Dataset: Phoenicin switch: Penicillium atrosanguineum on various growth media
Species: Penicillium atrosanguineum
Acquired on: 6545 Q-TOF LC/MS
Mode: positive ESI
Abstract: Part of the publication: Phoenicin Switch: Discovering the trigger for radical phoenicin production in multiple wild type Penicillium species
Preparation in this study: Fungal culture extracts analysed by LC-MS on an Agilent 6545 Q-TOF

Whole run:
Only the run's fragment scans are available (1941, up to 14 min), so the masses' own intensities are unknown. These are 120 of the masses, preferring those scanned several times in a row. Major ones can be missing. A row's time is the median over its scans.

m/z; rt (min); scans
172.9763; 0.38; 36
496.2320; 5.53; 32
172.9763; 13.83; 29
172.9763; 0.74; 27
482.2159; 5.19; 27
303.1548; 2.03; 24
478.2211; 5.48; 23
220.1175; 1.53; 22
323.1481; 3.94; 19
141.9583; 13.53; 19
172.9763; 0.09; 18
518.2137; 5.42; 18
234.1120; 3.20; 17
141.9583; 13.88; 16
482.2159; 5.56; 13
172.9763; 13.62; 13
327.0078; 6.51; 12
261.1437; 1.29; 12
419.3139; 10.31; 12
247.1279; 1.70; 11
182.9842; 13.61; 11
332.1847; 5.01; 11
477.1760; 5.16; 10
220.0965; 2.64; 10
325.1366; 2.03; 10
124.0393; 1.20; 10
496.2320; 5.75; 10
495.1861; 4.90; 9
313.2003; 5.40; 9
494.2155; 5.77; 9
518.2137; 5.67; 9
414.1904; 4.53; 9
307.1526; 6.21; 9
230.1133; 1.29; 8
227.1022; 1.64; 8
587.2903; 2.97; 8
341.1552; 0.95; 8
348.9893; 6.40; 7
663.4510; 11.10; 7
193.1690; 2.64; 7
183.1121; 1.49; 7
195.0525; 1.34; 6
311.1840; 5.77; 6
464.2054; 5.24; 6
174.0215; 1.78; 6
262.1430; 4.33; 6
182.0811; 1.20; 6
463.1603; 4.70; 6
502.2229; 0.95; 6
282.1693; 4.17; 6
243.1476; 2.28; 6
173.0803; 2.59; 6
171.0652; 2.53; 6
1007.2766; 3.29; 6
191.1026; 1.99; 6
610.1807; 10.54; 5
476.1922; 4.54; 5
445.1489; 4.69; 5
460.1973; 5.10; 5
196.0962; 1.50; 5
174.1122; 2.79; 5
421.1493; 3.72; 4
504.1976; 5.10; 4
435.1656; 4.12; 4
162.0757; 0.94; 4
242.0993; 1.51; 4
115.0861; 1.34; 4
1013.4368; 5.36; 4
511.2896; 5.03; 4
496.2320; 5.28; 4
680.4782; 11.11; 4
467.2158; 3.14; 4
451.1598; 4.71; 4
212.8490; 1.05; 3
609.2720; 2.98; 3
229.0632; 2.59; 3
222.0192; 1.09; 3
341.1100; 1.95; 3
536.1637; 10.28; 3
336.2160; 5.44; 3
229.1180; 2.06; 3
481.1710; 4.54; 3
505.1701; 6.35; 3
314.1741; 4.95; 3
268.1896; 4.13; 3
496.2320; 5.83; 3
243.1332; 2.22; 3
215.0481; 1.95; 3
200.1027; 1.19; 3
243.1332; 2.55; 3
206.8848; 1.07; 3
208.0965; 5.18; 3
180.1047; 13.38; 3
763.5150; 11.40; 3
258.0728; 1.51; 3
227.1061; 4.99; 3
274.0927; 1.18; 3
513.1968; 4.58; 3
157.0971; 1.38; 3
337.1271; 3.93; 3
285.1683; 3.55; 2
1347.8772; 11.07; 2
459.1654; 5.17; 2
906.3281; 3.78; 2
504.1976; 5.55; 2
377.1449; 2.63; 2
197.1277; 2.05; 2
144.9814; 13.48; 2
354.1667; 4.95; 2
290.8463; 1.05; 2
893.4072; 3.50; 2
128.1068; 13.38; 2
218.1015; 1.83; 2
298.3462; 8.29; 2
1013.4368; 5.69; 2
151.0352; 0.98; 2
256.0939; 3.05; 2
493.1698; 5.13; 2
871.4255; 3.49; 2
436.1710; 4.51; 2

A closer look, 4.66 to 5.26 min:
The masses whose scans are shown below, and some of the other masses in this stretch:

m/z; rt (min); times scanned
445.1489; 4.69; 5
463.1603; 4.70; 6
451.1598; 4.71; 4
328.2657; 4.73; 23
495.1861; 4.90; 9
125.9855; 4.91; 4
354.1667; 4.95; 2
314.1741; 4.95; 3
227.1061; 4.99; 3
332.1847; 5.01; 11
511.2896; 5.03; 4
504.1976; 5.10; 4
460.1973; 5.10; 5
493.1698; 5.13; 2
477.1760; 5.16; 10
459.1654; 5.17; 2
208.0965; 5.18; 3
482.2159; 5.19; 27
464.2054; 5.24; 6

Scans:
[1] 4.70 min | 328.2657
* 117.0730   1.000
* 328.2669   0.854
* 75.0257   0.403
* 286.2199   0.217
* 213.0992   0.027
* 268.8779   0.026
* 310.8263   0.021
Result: Precursor loses C3H6 to 286.2199. Ranked ion formulas (unconfirmed): C19H38NOS+ 0.37. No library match.

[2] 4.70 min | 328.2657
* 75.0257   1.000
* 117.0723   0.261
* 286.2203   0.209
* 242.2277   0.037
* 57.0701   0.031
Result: Precursor loses C3H6 to 286.2203. Ranked ion formulas (unconfirmed): C19H38NOS+ 0.56. If right, neutral C19H37NOS, [M+H]+. Assuming C19H38NOS+: peaks explained: 286.2203 C16H32NOS+, 117.0723 C6H13S+, 75.0257 C3H7S+. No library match.

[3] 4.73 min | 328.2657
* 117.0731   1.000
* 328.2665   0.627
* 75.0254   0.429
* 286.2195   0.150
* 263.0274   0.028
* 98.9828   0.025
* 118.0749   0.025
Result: Precursor loses C3H6 to 286.2195. Ranked ion formulas (unconfirmed): C19H38NOS+ 0.28. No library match.

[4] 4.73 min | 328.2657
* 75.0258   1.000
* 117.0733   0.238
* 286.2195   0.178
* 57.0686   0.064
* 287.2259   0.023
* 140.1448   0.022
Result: Precursor loses C3H6 to 286.2195. Ranked ion formulas (unconfirmed): C19H38NOS+ 0.37. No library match.

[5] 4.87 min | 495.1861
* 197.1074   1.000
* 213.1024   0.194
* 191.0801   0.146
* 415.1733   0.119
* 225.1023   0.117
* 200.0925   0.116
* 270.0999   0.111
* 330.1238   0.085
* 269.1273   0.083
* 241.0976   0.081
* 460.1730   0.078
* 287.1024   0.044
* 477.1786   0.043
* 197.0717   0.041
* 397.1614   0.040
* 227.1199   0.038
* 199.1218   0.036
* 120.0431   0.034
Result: C25H27N4O7+; most likely C25H26N4O7 as [M+H]+. No structure assigned. Confidence 0.94. Likely class: Carboxylic acids and derivatives.
Structure candidates for C25H26N4O7 [M+H]+, most likely first: CC(O)c1nc2ccccc2c(=O)n1C(CC1(O)c2ccccc2N2C(=O)C(C)(C)N(O)C21)C(=O)O (in silico): 19% | other: 81%
Annotated peaks: 191.0801 = C10H11N2O2+ | 197.0717 = C12H9N2O+ | 197.1074 = C13H13N2+ | 200.0925 = C9H14NO4+ | 213.1024 = C13H13N2O+ | 225.1023 = C14H13N2O+ | 241.0976 = C14H13N2O2+ | 269.1273 = C16H17N2O2+ | 270.0999 = C15H14N2O3+• | 287.1024 = C15H15N2O4+ | 330.1238 = C20H16N3O2+ | 477.1786 = C25H25N4O6+ (loss of H2O)

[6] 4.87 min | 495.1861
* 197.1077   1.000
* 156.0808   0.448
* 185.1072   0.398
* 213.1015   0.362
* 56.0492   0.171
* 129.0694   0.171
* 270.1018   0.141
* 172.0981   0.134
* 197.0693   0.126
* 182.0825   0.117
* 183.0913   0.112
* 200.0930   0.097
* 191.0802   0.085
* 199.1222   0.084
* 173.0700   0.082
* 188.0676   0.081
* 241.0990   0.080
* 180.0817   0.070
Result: C25H27N4O7+; most likely C25H26N4O7 as [M+H]+. No structure assigned. Confidence 0.86.
Structure candidates for C25H26N4O7 [M+H]+, most likely first: CC(O)c1nc2ccccc2c(=O)n1C(CC1(O)c2ccccc2N2C(=O)C(C)(C)N(O)C21)C(=O)O (in silico): 17% | other: 83%
Annotated peaks: 56.0492 = C3H6N+ | 129.0694 = C10H9+ | 156.0808 = C11H10N+ | 172.0981 = C11H12N2+• | 173.0700 = C10H9N2O+ | 180.0817 = C13H10N+ | 182.0825 = C12H10N2+• | 183.0913 = C12H11N2+ | 185.1072 = C12H13N2+ | 191.0802 = C10H11N2O2+ | 197.0693 = C12H9N2O+ | 197.1077 = C13H13N2+ | 199.1222 = C13H15N2+ | 213.1015 = C13H13N2O+ | 270.1018 = C18H12N3+

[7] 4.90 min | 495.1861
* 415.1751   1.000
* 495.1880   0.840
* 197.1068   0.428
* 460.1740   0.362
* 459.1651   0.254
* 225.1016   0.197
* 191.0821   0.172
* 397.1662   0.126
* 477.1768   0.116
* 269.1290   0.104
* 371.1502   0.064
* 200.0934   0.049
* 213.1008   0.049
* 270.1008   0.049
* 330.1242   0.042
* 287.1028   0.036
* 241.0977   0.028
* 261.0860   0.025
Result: C25H27N4O7+; most likely C25H26N4O7 as [M+H]+. No structure assigned. Confidence 0.95.
Annotated peaks: 191.0821 = C10H11N2O2+ | 197.1068 = C13H13N2+ | 213.1008 = C13H13N2O+ | 225.1016 = C14H13N2O+ | 269.1290 = C16H17N2O2+ | 270.1008 = C18H12N3+ | 330.1242 = C20H16N3O2+ | 459.1651 = C25H23N4O5+ (loss of 2 H2O) | 460.1740 = C25H24N4O5+• | 477.1768 = C25H25N4O6+ (loss of H2O) | 495.1880 = C25H27N4O7+ precursor

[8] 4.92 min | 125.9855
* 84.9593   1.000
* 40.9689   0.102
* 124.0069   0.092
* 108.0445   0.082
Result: Reads as inorganic or metal-containing ion. This scan alone may not settle the call. Confidence 0.77.

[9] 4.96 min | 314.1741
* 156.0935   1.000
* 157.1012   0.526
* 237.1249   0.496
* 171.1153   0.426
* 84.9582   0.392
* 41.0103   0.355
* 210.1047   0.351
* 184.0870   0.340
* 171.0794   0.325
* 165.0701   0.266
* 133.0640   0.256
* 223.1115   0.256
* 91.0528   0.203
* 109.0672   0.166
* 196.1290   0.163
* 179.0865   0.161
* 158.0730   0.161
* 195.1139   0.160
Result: Composition C19H24NO3+; not identified further. Confidence 0.97.
Annotated peaks: 133.0640 = C9H9O+ | 156.0935 = C12H12+• | 157.1012 = C12H13+ | 158.0730 = C11H10O+• | 165.0701 = C13H9+ | 171.0794 = C12H11O+ | 184.0870 = C13H12O+• | 210.1047 = C15H14O+• | 223.1115 = C16H15O+ (loss of C3H9NO2)

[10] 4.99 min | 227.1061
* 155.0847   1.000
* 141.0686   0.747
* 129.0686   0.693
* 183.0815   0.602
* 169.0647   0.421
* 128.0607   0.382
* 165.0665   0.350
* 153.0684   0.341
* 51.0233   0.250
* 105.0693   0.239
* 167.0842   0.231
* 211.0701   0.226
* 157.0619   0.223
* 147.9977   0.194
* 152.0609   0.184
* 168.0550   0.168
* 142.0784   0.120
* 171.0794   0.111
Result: Composition C15H15O2+; not identified further. May be an in-source fragment. Confidence 0.98.
Annotated peaks: 51.0233 = C4H3+ | 105.0693 = C8H9+ | 129.0686 = C10H9+ (loss of C5H6O2) | 141.0686 = C11H9+ (loss of C4H6O2) | 142.0784 = C11H10+• | 152.0609 = C12H8+• | 155.0847 = C12H11+ (loss of C3H4O2) | 167.0842 = C13H11+ (loss of C2H4O2) | 169.0647 = C12H9O+ (loss of C3H6O) | 171.0794 = C12H11O+ (loss of C3H4O)

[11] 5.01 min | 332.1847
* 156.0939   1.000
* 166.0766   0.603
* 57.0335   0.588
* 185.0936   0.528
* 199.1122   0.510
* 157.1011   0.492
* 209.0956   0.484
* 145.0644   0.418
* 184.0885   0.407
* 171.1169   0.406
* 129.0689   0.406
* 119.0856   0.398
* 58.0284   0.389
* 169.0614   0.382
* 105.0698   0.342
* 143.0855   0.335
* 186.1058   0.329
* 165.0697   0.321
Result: Ion formula probably C19H26NO4+. Confidence 0.70.
Annotated peaks: 57.0335 = C3H5O+ | 58.0284 = C2H4NO+ | 105.0698 = C8H9+ | 119.0856 = C9H11+ | 129.0689 = C10H9+ | 143.0855 = C11H11+ | 145.0644 = C10H9O+ | 156.0939 = C12H12+• | 157.1011 = C12H13+ | 165.0697 = C13H9+ | 166.0766 = C13H10+• | 171.1169 = C13H15+ | 184.0885 = C13H12O+• | 199.1122 = C14H15O+

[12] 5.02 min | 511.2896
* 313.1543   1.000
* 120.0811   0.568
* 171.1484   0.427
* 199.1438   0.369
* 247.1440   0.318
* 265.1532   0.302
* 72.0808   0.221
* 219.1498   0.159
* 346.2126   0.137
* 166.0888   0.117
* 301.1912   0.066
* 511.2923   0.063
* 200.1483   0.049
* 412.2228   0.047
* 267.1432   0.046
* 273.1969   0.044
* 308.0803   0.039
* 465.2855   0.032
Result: C28H39N4O5+; most likely C28H38N4O5 as [M+H]+. No structure assigned. Confidence 1.00. Likely class: Polypeptides.
Structure candidates for C28H38N4O5 [M+H]+, most likely first: CC(C)C(N)C(=O)NC(C(=O)NC(Cc1ccccc1)C(=O)NC(Cc1ccccc1)C(=O)O)C(C)C (in silico): 20% | Bilaid A, CC(C)C(NC(=O)C(N)Cc1ccccc1)C(=O)NC(C(=O)NC(Cc1ccccc1)C(=O)O)C(C)C: 3% | other: 77%
Annotated peaks: 72.0808 = C4H10N+ | 120.0811 = C8H10N+ | 171.1484 = C9H19N2O+ | 199.1438 = C10H19N2O2+ | 219.1498 = C13H19N2O+ | 247.1440 = C14H19N2O2+ | 265.1532 = C14H21N2O3+ | 267.1432 = C12H19N4O3+ | 273.1969 = C17H25N2O+ | 301.1912 = C18H25N2O2+ | 313.1543 = C18H21N2O3+ | 346.2126 = C19H28N3O3+ | 412.2228 = C23H30N3O4+ (loss of C5H9NO) | 511.2923 = C28H39N4O5+ precursor

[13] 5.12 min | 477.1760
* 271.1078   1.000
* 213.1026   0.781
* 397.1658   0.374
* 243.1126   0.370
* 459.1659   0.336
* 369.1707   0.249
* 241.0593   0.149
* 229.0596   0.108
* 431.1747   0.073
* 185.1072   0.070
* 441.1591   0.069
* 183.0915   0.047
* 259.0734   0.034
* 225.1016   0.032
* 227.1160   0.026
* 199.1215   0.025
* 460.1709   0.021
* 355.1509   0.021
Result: C25H25N4O6+; most likely C25H24N4O6 as [M+H]+. No structure assigned. Confidence 0.99. Likely class: Carboxylic acids and derivatives.
Structure candidates for C25H24N4O6 [M+H]+, most likely first: CC(=O)c1nc2ccccc2c(=O)n1C(CC1(O)c2ccccc2N2C(=O)C(C)(C)NC21)C(=O)O: 23% | other: 77%
Annotated peaks: 183.0915 = C12H11N2+ | 185.1072 = C12H13N2+ | 213.1026 = C13H13N2O+ | 229.0596 = C12H9N2O3+ | 241.0593 = C13H9N2O3+ | 243.1126 = C14H15N2O2+ | 271.1078 = C15H15N2O3+ | 459.1659 = C25H23N4O5+ (loss of H2O)

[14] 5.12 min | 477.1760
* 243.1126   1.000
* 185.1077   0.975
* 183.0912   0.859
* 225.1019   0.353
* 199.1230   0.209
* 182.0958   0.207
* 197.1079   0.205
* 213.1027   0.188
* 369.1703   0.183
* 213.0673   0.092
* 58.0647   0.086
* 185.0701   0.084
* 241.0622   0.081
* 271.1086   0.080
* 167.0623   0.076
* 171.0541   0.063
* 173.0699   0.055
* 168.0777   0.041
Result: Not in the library, but it fragments like Tryptoquivaline Q (CC1(C)NC2N(C1=O)c1ccccc1C2(O)CC(C(=O)O)n1cnc2ccccc2c1=O) offset by +42.0106 = +C2H2O. Formula C25H24N4O6, [M+H]+. Treat the relationship as a lead only.
Annotated peaks: 171.0541 = C10H7N2O+ | 173.0699 = C10H9N2O+ | 182.0958 = C13H12N+ | 183.0912 = C12H11N2+ | 185.0701 = C11H9N2O+ | 185.1077 = C12H13N2+ | 197.1079 = C13H13N2+ | 199.1230 = C13H15N2+ | 213.1027 = C13H13N2O+ | 225.1019 = C14H13N2O+ | 243.1126 = C14H15N2O2+ | 271.1086 = C15H15N2O3+

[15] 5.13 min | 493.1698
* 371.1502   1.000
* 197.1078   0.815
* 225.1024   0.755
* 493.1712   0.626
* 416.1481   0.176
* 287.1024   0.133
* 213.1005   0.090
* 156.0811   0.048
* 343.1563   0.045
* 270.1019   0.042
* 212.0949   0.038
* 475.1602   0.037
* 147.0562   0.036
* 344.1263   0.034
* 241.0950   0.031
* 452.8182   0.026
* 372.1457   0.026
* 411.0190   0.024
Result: C25H25N4O7+; most likely C25H24N4O7 as [M+H]+. No structure assigned. Confidence 0.99. Likely class: Carboxylic acids and derivatives.
Structure candidates for C25H24N4O7 [M+H]+, most likely first: CC(=O)OC1(CC(C(=O)O)n2cnc3ccccc3c2=O)c2ccccc2N2C(=O)C(C)(C)N(O)C21 (in silico): 15% | CC(=O)ON1C2N(C(=O)C1(C)C)c1ccccc1C2(O)CC(C(=O)O)n1cnc2ccccc2c1=O (in silico): 6% | other: 79%
Annotated peaks: 156.0811 = C11H10N+ | 197.1078 = C13H13N2+ | 213.1005 = C13H13N2O+ | 225.1024 = C14H13N2O+ | 270.1019 = C18H12N3+ | 287.1024 = C15H15N2O4+ | 493.1712 = C25H25N4O7+ precursor

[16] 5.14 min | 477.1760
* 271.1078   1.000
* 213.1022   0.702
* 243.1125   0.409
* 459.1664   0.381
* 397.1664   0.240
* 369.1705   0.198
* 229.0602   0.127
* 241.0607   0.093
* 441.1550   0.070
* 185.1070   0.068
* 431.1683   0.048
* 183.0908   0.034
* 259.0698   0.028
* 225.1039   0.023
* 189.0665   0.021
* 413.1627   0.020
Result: C25H25N4O6+; most likely C25H24N4O6 as [M+H]+. No structure assigned. Confidence 0.99. Likely class: Carboxylic acids and derivatives.
Structure candidates for C25H24N4O6 [M+H]+, most likely first: CC(=O)c1nc2ccccc2c(=O)n1C(CC1(O)c2ccccc2N2C(=O)C(C)(C)NC21)C(=O)O: 23% | other: 77%
Annotated peaks: 185.1070 = C12H13N2+ | 213.1022 = C13H13N2O+ | 229.0602 = C12H9N2O3+ | 241.0607 = C13H9N2O3+ | 243.1125 = C14H15N2O2+ | 271.1078 = C15H15N2O3+ | 431.1683 = C24H23N4O4+ (loss of CH2O2) | 441.1550 = C25H21N4O4+ (loss of 2 H2O) | 459.1664 = C25H23N4O5+ (loss of H2O)

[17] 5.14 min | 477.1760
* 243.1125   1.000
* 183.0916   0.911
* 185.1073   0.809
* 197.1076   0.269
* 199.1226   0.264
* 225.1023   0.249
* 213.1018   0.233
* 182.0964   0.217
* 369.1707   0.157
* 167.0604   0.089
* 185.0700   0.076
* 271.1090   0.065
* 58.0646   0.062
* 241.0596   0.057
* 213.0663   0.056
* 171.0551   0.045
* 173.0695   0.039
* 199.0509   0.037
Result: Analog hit: Tryptoquivaline Q | CC1(C)NC2N(C1=O)c1ccccc1C2(O)CC(C(=O)O)n1cnc2ccccc2c1=O | [M+H]+ | delta +42.0106 | +C2H2O. Formula C25H24N4O6, [M+H]+. The scaffold is a hypothesis.
Annotated peaks: 171.0551 = C10H7N2O+ | 173.0695 = C10H9N2O+ | 182.0964 = C13H12N+ | 183.0916 = C12H11N2+ | 185.0700 = C11H9N2O+ | 185.1073 = C12H13N2+ | 197.1076 = C13H13N2+ | 199.1226 = C13H15N2+ | 213.0663 = C12H9N2O2+ | 213.1018 = C13H13N2O+ | 225.1023 = C14H13N2O+ | 243.1125 = C14H15N2O2+ | 271.1090 = C15H15N2O3+

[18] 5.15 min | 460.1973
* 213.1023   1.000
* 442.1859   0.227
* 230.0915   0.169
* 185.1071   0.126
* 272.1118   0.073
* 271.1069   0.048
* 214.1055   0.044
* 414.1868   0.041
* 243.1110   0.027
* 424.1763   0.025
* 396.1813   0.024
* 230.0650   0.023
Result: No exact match. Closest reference: Fumiquinazoline a, CC1NC2N(C1=O)c1ccccc1C2(O)CC1C(=O)NC(C)c2nc3ccccc3c(=O)n21 ([M+H]+ 446.1823), shifted by +14.0157 (+CH2). That gives C25H25N5O4 ([M+H]+). The link is tentative.
Annotated peaks: 185.1071 = C12H13N2+ | 213.1023 = C13H13N2O+ | 230.0915 = C12H12N3O2+ | 424.1763 = C25H22N5O2+ (loss of 2 H2O) | 442.1859 = C25H24N5O3+ (loss of H2O)

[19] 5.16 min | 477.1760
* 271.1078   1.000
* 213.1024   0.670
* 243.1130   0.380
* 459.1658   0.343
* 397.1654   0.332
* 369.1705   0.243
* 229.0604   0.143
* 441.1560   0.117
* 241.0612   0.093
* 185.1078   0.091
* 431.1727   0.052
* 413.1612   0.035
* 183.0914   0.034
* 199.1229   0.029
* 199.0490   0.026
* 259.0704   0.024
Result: C25H25N4O6+; most likely C25H24N4O6 as [M+H]+. No structure assigned. Confidence 0.99. Likely class: Carboxylic acids and derivatives.
Structure candidates for C25H24N4O6 [M+H]+, most likely first: CC(=O)c1nc2ccccc2c(=O)n1C(CC1(O)c2ccccc2N2C(=O)C(C)(C)NC21)C(=O)O: 23% | other: 77%
Annotated peaks: 185.1078 = C12H13N2+ | 213.1024 = C13H13N2O+ | 229.0604 = C12H9N2O3+ | 241.0612 = C13H9N2O3+ | 243.1130 = C14H15N2O2+ | 271.1078 = C15H15N2O3+ | 431.1727 = C24H23N4O4+ (loss of CH2O2) | 441.1560 = C25H21N4O4+ (loss of 2 H2O) | 459.1658 = C25H23N4O5+ (loss of H2O)

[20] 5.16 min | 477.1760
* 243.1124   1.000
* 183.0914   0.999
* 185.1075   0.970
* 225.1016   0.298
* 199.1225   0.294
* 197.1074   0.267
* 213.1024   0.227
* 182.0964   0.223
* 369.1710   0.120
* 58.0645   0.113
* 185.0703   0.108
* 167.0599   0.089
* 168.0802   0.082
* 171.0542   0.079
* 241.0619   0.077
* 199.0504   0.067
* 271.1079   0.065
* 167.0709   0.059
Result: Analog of Tryptoquivaline Q (CC1(C)NC2N(C1=O)c1ccccc1C2(O)CC(C(=O)O)n1cnc2ccccc2c1=O); mass difference +42.0106, +C2H2O. Formula C25H24N4O6, [M+H]+. Treat the relationship as a lead only.
Annotated peaks: 167.0709 = C9H11O3+ | 168.0802 = C12H10N+ | 171.0542 = C10H7N2O+ | 182.0964 = C13H12N+ | 183.0914 = C12H11N2+ | 185.0703 = C11H9N2O+ | 185.1075 = C12H13N2+ | 197.1074 = C13H13N2+ | 199.1225 = C13H15N2+ | 213.1024 = C13H13N2O+ | 225.1016 = C14H13N2O+ | 243.1124 = C14H15N2O2+ | 271.1079 = C15H15N2O3+

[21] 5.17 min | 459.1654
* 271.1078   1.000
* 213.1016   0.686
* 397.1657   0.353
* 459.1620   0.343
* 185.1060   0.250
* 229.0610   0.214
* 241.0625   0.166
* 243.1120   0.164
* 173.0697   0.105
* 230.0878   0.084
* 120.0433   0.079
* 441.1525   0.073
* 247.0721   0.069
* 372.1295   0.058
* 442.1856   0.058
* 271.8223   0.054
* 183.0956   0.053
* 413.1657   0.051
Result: Composition C25H23N4O5+; not identified further. Confidence 0.99. Likely class: Carboxylic acids and derivatives.
Structure candidates, most likely first: CC(=O)c1nc2ccccc2c(=O)n1C1CC2(OC1=O)c1ccccc1N1C(=O)C(C)(C)NC12 as [M+H]+: 9% | CC(=O)c1nc2ccccc2c(=O)n1C(CC1(O)c2ccccc2N2C(=O)C(C)(C)NC21)C(=O)O as [M+H-H2O]+: 4% | other: 87%
Annotated peaks: 173.0697 = C10H9N2O+ | 185.1060 = C12H13N2+ | 213.1016 = C13H13N2O+ | 229.0610 = C12H9N2O3+ | 243.1120 = C14H15N2O2+ | 247.0721 = C12H11N2O4+ | 271.1078 = C15H15N2O3+ | 397.1657 = C24H21N4O2+ (loss of CH2O3) | 441.1525 = C25H21N4O4+ (loss of H2O) | 459.1620 = C25H23N4O5+ precursor

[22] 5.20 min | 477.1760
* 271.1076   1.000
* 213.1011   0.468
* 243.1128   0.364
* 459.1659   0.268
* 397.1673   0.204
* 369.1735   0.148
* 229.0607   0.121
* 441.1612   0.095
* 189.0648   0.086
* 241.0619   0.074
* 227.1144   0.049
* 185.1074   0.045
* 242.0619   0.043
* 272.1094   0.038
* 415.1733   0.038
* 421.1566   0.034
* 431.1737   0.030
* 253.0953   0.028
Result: C25H25N4O6+; most likely C25H24N4O6 as [M+H]+. No structure assigned. Confidence 0.98. Likely class: Carboxylic acids and derivatives.
Structure candidates for C25H24N4O6 [M+H]+, most likely first: CC(=O)c1nc2ccccc2c(=O)n1C(CC1(O)c2ccccc2N2C(=O)C(C)(C)NC21)C(=O)O: 23% | other: 77%
Annotated peaks: 185.1074 = C12H13N2+ | 189.0648 = C10H9N2O2+ | 213.1011 = C13H13N2O+ | 227.1144 = C9H15N4O3+ | 229.0607 = C12H9N2O3+ | 241.0619 = C13H9N2O3+ | 243.1128 = C14H15N2O2+ | 271.1076 = C15H15N2O3+ | 397.1673 = C24H21N4O2+ (loss of CH4O4) | 459.1659 = C25H23N4O5+ (loss of H2O)

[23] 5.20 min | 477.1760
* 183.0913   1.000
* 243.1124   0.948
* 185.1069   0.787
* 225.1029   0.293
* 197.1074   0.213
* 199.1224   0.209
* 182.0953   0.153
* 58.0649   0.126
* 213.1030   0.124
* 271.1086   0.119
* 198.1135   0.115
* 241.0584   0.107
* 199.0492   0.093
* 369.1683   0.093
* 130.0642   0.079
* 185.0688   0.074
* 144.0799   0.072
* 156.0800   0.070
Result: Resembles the [M+H]+ spectrum of Tryptoquivaline Q (CC1(C)NC2N(C1=O)c1ccccc1C2(O)CC(C(=O)O)n1cnc2ccccc2c1=O, m/z 435.1663); the precursor differs by +C2H2O. Likely C25H24N4O6, observed as [M+H]+. Treat the relationship as a lead only.
Annotated peaks: 130.0642 = C9H8N+ | 144.0799 = C10H10N+ | 156.0800 = C11H10N+ | 182.0953 = C13H12N+ | 183.0913 = C12H11N2+ | 185.1069 = C12H13N2+ | 197.1074 = C13H13N2+ | 198.1135 = C10H16NO3+ | 199.1224 = C13H15N2+ | 213.1030 = C13H13N2O+ | 225.1029 = C14H13N2O+ | 243.1124 = C14H15N2O2+ | 271.1086 = C15H15N2O3+

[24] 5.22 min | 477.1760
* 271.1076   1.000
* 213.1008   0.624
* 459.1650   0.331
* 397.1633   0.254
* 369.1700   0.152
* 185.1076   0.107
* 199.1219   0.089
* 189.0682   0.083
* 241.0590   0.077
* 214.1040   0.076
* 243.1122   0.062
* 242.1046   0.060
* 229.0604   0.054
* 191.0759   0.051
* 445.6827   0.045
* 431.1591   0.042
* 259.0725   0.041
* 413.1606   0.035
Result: C25H25N4O6+; most likely C25H24N4O6 as [M+H]+. No structure assigned. Confidence 0.98. Likely class: Carboxylic acids and derivatives.
Structure candidates for C25H24N4O6 [M+H]+, most likely first: CC(=O)c1nc2ccccc2c(=O)n1C(CC1(O)c2ccccc2N2C(=O)C(C)(C)NC21)C(=O)O: 23% | other: 77%
Annotated peaks: 185.1076 = C12H13N2+ | 191.0759 = C5H11N4O4+ | 199.1219 = C13H15N2+ | 213.1008 = C13H13N2O+ | 229.0604 = C12H9N2O3+ | 241.0590 = C13H9N2O3+ | 243.1122 = C14H15N2O2+ | 259.0725 = C13H11N2O4+ | 271.1076 = C15H15N2O3+ | 459.1650 = C25H23N4O5+ (loss of H2O)

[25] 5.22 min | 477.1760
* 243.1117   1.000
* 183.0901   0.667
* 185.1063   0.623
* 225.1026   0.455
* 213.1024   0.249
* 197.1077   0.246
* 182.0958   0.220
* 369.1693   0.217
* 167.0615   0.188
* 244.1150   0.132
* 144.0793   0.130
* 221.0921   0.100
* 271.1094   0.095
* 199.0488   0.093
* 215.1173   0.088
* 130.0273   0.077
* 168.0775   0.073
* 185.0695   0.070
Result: C25H25N4O6+; most likely C25H24N4O6 as [M+H]+. No structure assigned. Confidence 0.91.
Structure candidates for C25H24N4O6 [M+H]+, most likely first: CC(=O)c1nc2ccccc2c(=O)n1C(CC1(O)c2ccccc2N2C(=O)C(C)(C)NC21)C(=O)O: 17% | other: 83%
Annotated peaks: 182.0958 = C13H12N+ | 185.0695 = C11H9N2O+ | 185.1063 = C12H13N2+ | 197.1077 = C13H13N2+ | 199.0488 = C11H7N2O2+ | 213.1024 = C13H13N2O+ | 215.1173 = C13H15N2O+ | 221.0921 = C11H13N2O3+ | 225.1026 = C14H13N2O+ | 243.1117 = C14H15N2O2+

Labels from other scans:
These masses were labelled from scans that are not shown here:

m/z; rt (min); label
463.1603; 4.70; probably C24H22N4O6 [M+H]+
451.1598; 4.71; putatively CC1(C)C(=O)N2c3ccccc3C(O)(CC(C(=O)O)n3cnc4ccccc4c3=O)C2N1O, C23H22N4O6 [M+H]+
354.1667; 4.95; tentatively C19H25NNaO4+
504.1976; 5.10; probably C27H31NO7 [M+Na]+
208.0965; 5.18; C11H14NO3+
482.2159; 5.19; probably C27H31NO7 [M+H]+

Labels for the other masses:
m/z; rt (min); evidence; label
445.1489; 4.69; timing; probably [M+H-H2O]+ of the molecule that gives 463.1603 (C24H22N4O6)
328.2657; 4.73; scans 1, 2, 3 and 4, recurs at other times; unlabelled (perhaps background, or a peak's tail)
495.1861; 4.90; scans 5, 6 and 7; probably C25H26N4O7 [M+H]+
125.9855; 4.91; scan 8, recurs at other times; probably an inorganic or metal-containing ion (perhaps background, or a peak's tail)
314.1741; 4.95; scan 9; C19H24NO3+
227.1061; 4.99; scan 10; C15H15O2+
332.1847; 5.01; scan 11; tentatively C19H26NO4+
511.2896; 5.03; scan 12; probably C28H38N4O5 [M+H]+
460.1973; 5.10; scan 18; probably C25H25N5O4 [M+H]+
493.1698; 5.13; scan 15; probably C25H24N4O7 [M+H]+
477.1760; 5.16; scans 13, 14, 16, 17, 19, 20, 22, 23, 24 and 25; probably C25H24N4O6 [M+H]+
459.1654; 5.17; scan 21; C25H23N4O5+
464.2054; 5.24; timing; probably [M+H-H2O]+ of the molecule that gives 482.2159 (C27H31NO7)

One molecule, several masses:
- At 4.70 min, 2 masses probably come from one molecule, C24H22N4O6: 463.1603 [M+H]+ and 445.1489 [M+H-H2O]+.
- At 5.19 min, 2 masses probably come from one molecule, C27H31NO7: 482.2159 [M+H]+ and 464.2054 [M+H-H2O]+.